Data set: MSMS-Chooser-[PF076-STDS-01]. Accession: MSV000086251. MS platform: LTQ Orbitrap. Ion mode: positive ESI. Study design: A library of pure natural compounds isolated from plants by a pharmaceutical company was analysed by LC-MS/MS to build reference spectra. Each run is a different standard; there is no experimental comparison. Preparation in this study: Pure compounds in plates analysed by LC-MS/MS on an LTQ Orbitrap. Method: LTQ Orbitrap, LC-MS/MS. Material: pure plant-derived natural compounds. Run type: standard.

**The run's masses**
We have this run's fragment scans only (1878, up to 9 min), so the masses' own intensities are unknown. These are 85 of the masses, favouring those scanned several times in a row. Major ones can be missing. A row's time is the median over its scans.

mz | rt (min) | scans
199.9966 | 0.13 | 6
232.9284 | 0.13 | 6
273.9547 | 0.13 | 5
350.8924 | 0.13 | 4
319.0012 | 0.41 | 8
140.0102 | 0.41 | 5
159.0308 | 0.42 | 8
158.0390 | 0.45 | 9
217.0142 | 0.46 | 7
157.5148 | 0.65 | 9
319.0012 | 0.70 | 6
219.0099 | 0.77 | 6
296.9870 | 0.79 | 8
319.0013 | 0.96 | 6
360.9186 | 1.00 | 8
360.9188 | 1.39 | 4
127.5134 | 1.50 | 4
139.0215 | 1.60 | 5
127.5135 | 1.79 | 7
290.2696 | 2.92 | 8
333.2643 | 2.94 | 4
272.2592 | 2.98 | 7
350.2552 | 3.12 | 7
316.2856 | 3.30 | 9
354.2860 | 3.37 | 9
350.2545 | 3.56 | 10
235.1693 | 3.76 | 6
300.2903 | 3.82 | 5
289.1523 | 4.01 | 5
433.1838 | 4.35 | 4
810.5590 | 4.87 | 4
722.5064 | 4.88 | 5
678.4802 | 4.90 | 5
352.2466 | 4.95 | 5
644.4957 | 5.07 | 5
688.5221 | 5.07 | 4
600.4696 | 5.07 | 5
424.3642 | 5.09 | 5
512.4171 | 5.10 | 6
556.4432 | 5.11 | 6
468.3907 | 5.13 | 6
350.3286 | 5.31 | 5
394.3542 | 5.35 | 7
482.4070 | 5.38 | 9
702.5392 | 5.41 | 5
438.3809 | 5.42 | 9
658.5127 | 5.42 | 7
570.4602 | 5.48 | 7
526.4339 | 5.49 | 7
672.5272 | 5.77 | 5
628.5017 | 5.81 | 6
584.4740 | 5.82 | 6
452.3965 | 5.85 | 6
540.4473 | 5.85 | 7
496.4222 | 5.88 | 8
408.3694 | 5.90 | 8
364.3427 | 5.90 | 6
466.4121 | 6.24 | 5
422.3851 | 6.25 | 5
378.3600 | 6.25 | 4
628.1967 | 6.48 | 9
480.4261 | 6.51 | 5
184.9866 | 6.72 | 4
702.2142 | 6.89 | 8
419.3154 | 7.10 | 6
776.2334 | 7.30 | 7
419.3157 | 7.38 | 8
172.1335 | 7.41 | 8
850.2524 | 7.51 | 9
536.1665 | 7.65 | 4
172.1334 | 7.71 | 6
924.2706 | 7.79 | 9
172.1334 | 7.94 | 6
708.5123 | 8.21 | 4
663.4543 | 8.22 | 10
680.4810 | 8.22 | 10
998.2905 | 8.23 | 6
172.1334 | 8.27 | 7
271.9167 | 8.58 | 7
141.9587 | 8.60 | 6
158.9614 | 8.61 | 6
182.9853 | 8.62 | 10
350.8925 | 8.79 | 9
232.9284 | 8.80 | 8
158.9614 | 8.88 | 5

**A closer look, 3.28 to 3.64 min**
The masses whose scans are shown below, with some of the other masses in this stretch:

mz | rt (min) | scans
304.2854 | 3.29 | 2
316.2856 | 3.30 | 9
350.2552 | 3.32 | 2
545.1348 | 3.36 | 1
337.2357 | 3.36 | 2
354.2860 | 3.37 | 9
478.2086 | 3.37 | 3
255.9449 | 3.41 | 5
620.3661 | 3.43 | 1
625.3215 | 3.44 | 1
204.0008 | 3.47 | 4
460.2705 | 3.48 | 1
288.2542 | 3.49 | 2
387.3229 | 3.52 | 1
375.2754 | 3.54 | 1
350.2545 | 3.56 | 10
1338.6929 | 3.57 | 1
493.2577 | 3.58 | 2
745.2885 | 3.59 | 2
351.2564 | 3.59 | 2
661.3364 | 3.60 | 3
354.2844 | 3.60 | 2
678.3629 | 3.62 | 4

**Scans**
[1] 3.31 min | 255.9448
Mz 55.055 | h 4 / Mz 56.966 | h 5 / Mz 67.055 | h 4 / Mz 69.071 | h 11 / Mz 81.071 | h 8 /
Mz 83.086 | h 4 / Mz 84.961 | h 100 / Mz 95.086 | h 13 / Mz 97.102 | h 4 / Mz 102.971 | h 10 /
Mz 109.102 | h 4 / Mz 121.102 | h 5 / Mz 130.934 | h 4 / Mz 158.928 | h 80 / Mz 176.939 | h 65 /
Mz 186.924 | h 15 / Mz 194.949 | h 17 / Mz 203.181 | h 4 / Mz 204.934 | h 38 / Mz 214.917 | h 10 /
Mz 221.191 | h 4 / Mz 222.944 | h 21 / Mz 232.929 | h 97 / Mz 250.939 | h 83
Likely inorganic or metal-containing ion.

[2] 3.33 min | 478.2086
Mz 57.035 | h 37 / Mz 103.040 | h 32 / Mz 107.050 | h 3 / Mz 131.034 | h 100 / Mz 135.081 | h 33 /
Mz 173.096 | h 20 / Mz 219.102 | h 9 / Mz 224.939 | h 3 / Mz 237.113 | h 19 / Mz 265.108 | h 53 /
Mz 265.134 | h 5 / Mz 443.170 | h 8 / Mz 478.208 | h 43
Ion C24H32NO9+, likely [M+NH4]+ of C24H28O9; structure open. Likely class: Benzene and substituted derivatives.
Peaks: 57.035 C3H5O+; 103.040 C4H7O3+; 131.034 C5H7O4+; 135.081 C9H11O+; 173.096 C12H13O+; 219.102 C13H15O3+; 237.113 C13H17O4+; 265.108 C14H17O5+; 443.170 C24H27O8+ (H2O + NH3 lost); 478.208 C24H32NO9+ (precursor)
Candidates for C24H28O9 [M+NH4]+, with the chance of each: CC(C)(c1ccc(OCC(O)COC=O)cc1)c1ccc(OCC(COC=O)OC=O)cc1 (in silico) 22%; not listed 78%

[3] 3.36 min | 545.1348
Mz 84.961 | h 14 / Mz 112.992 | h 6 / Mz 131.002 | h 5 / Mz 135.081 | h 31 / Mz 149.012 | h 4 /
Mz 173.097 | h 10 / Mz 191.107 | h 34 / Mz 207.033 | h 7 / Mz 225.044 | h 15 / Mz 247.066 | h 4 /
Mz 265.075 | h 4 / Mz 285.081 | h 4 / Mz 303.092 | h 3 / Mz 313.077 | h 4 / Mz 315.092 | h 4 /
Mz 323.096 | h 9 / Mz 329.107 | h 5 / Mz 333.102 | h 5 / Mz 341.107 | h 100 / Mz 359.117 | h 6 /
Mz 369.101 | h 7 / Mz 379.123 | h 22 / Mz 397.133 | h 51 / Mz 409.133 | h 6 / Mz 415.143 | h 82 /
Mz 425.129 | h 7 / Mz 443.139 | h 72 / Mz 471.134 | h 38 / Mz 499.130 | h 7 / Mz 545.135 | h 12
Losses from the precursor: C2H2O3 to 471.134. Formula candidates: C23H29O13S+, score 0.15; C25H31Cl2O9+, score 0.09.

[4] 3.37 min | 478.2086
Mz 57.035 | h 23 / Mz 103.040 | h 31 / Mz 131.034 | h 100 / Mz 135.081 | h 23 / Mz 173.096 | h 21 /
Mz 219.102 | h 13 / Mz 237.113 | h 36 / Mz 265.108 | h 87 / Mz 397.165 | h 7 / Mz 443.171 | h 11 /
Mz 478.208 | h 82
Ion C24H32NO9+, likely [M+NH4]+ of C24H28O9; structure open. Likely class: Benzene and substituted derivatives.
Peaks: 57.035 C3H5O+; 103.040 C4H7O3+; 131.034 C5H7O4+; 135.081 C9H11O+; 173.096 C12H13O+; 219.102 C13H15O3+; 237.113 C13H17O4+; 265.108 C14H17O5+; 397.165 C23H25O6+; 443.171 C24H27O8+ (H2O + NH3 lost); 478.208 C24H32NO9+ (precursor)
Candidates for C24H28O9 [M+NH4]+, with the chance of each: CC(C)(c1ccc(OCC(O)COC=O)cc1)c1ccc(OCC(COC=O)OC=O)cc1 (in silico) 22%; not listed 78%

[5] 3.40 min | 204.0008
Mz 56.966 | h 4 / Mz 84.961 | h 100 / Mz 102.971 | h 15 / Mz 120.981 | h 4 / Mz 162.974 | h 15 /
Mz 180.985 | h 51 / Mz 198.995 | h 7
Likely inorganic or metal-containing ion.

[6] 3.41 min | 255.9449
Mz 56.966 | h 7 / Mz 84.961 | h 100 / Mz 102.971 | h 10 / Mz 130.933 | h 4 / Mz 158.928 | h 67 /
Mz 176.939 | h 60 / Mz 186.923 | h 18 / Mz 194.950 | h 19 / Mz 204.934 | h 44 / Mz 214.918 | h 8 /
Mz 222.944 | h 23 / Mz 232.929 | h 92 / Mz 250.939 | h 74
Likely inorganic or metal-containing ion.

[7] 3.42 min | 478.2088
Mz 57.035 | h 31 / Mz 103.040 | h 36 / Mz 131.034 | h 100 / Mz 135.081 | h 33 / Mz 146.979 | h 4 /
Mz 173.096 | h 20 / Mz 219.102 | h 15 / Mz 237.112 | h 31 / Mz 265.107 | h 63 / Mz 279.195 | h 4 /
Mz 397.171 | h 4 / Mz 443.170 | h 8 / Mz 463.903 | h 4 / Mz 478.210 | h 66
Ion C24H32NO9+, likely [M+NH4]+ of C24H28O9; structure open.
Peaks: 57.035 C3H5O+; 103.040 C4H7O3+; 131.034 C5H7O4+; 135.081 C9H11O+; 173.096 C12H13O+; 219.102 C13H15O3+; 237.112 C13H17O4+; 265.107 C14H17O5+; 443.170 C24H27O8+ (H2O + NH3 lost); 478.210 C24H32NO9+ (precursor)
Candidates for C24H28O9 [M+NH4]+, with the chance of each: CC(C)(c1ccc(OCC(O)COC=O)cc1)c1ccc(OCC(COC=O)OC=O)cc1 (in silico) 22%; not listed 78%

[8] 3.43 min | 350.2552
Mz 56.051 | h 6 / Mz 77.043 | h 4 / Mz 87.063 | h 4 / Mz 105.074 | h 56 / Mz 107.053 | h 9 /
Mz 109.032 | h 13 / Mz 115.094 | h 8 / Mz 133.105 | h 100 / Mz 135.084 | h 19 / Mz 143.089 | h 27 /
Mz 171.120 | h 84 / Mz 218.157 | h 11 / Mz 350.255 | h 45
Small ions: 56.051 C3H6N+. Formula candidates: C18H40NOS2+, score 0.33.

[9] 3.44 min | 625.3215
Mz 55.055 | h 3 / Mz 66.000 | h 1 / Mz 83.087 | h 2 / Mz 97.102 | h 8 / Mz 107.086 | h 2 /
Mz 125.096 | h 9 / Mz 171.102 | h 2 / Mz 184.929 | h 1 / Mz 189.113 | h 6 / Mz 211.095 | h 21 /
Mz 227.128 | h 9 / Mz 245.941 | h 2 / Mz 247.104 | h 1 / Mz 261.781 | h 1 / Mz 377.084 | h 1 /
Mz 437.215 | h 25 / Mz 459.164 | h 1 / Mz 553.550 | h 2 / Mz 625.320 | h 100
Best ion formula, uncertain: C30H50NaO12+.
Peaks: 55.055 C4H7+; 83.087 C6H11+; 97.102 C7H13+; 107.086 C8H11+; 125.096 C8H13O+; 171.102 C9H15O3+; 189.113 C9H17O4+; 211.095 C9H16NaO4+; 625.320 C30H50NaO12+ (precursor)

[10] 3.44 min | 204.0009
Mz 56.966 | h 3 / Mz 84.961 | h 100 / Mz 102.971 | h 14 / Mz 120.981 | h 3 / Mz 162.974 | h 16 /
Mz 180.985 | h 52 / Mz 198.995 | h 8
Likely inorganic or metal-containing ion.

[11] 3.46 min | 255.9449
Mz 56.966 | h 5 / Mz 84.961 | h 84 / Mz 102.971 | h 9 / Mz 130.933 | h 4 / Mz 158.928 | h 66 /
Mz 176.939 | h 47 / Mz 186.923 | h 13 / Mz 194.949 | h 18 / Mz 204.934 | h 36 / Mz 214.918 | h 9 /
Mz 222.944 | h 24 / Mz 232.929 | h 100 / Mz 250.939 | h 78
Likely inorganic or metal-containing ion.

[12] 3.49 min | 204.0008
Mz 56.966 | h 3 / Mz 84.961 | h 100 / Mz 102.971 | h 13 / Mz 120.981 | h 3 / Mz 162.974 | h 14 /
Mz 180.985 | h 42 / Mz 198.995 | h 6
Likely inorganic or metal-containing ion.

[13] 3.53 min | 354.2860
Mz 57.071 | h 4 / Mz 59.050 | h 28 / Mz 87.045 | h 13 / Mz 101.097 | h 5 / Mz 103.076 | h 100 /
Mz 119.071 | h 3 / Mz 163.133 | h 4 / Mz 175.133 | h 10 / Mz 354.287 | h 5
Ion C17H40NO6+, likely [M+NH4]+ of C17H36O6; structure open. Likely class: Organooxygen compounds.
Peaks: 59.050 C3H7O+; 87.045 C4H7O2+; 101.097 C6H13O+; 103.076 C5H11O2+; 175.133 C9H19O3+; 354.287 C17H40NO6+ (precursor)
Candidates for C17H36O6 [M+NH4]+, with the chance of each: CCCCOCCOCCOCOCCOCCOCCCC 42%; not listed 58%

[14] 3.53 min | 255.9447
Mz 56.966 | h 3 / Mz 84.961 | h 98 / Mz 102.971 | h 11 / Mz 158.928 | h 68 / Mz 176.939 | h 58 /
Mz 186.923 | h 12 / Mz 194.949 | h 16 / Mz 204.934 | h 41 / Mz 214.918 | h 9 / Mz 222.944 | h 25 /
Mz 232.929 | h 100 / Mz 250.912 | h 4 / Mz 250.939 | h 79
Likely inorganic or metal-containing ion.

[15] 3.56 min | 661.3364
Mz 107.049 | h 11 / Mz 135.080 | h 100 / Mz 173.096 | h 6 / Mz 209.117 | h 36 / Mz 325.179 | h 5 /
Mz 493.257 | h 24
[M+H]+ of C39H48O9; best candidate, uncertain: CC(C)(c1ccc(OCC(O)CO)cc1)c1ccc(OCC(O)COc2ccc(C(C)(C)c3ccc(OCC(O)CO)cc3)cc2)cc1. Likely class: Benzene and substituted derivatives.
Peaks: 107.049 C7H7O+; 135.080 C9H11O+; 173.096 C12H13O+; 209.117 C12H17O3+; 325.179 C21H25O3+; 493.257 C30H37O6+
Candidates for C39H48O9 [M+H]+, with the chance of each: CC(C)(c1ccc(OCC(O)CO)cc1)c1ccc(OCC(O)COc2ccc(C(C)(C)c3ccc(OCC(O)CO)cc3)cc2)cc1 66%; COC(O)COc1ccc(C(C)(C)c2ccc(OCC(O)COc3ccc(C(C)(C)c4ccc(OCC(O)OC)cc4)cc3)cc2)cc1 11%; not listed 23%

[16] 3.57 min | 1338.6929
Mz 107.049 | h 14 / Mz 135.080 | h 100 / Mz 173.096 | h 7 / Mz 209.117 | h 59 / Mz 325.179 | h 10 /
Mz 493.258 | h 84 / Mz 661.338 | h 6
Appears at about the same time as scan 15, and the two masses fit one molecule, C39H48O9, as [M+H]+ there and [2M+NH4]+ here. [2M+NH4]+ of C39H48O9; best candidate, uncertain: CC(C)(c1ccc(OCC(O)CO)cc1)c1ccc(OCC(O)COc2ccc(C(C)(C)c3ccc(OCC(O)CO)cc3)cc2)cc1. Likely class: Benzene and substituted derivatives. Another ion of the same compound would help confirm this.
Peaks: 107.049 C7H7O+; 135.080 C9H11O+; 173.096 C12H13O+; 209.117 C12H17O3+; 325.179 C21H25O3+

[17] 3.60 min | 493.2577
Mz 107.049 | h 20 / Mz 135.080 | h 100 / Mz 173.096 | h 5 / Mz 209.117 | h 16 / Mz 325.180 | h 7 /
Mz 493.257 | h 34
Ion C30H37O6+, likely [M+H]+ of C30H36O6; structure open. Likely class: Benzene and substituted derivatives.
Peaks: 107.049 C7H7O+; 135.080 C9H11O+; 173.096 C12H13O+; 209.117 C12H17O3+; 325.180 C21H25O3+; 493.257 C30H37O6+ (precursor)
Candidates for C30H36O6 [M+H]+, with the chance of each: C=C(C)c1ccc(OCC(O)COc2ccc(C(C)(C)c3ccc(OCC(O)CO)cc3)cc2)cc1 (in silico) 18%; not listed 82%

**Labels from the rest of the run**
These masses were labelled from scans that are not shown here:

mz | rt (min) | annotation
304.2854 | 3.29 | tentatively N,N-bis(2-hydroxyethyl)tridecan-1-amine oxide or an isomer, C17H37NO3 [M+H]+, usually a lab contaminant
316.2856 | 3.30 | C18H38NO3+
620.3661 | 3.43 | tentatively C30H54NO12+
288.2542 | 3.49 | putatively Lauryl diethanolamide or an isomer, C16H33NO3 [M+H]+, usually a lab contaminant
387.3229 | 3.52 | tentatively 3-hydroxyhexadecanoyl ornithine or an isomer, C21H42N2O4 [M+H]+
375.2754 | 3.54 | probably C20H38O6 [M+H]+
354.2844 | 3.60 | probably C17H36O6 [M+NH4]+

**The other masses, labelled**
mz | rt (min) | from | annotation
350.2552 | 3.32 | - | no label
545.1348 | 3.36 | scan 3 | no label
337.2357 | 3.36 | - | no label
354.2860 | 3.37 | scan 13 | probably C17H36O6 [M+NH4]+
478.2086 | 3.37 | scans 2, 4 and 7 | probably C24H28O9 [M+NH4]+
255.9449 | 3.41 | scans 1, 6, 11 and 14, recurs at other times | probably an inorganic or metal-containing ion (perhaps background, or a peak's tail)
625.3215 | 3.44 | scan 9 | tentatively C30H50NaO12+
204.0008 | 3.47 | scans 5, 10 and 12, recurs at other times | probably an inorganic or metal-containing ion (perhaps background, or a peak's tail)
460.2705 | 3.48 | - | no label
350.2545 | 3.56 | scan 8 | no label
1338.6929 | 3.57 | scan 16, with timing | probably [2M+NH4]+ of the molecule that gives 661.3364 (C39H48O9), usually a lab contaminant
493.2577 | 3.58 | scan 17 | probably C30H36O6 [M+H]+
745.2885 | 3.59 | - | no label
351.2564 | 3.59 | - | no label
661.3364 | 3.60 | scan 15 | tentatively CC(C)(c1ccc(OCC(O)CO)cc1)c1ccc(OCC(O)COc2ccc(C(C)(C)c3ccc(OCC(O)CO)cc3)cc2)cc1, C39H48O9 [M+H]+, usually a lab contaminant
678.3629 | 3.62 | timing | probably [M+NH4]+ of the molecule that gives 661.3364 (C39H48O9), usually a lab contaminant

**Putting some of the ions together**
- At 3.60 min, 3 masses probably come from one molecule, tentatively CC(C)(c1ccc(OCC(O)CO)cc1)c1ccc(OCC(O)COc2ccc(C(C)(C)c3ccc(OCC(O)CO)cc3)cc2)cc1 (C39H48O9), usually a lab contaminant: 661.3364 [M+H]+, 678.3629 [M+NH4]+ and 1338.6929 [2M+NH4]+.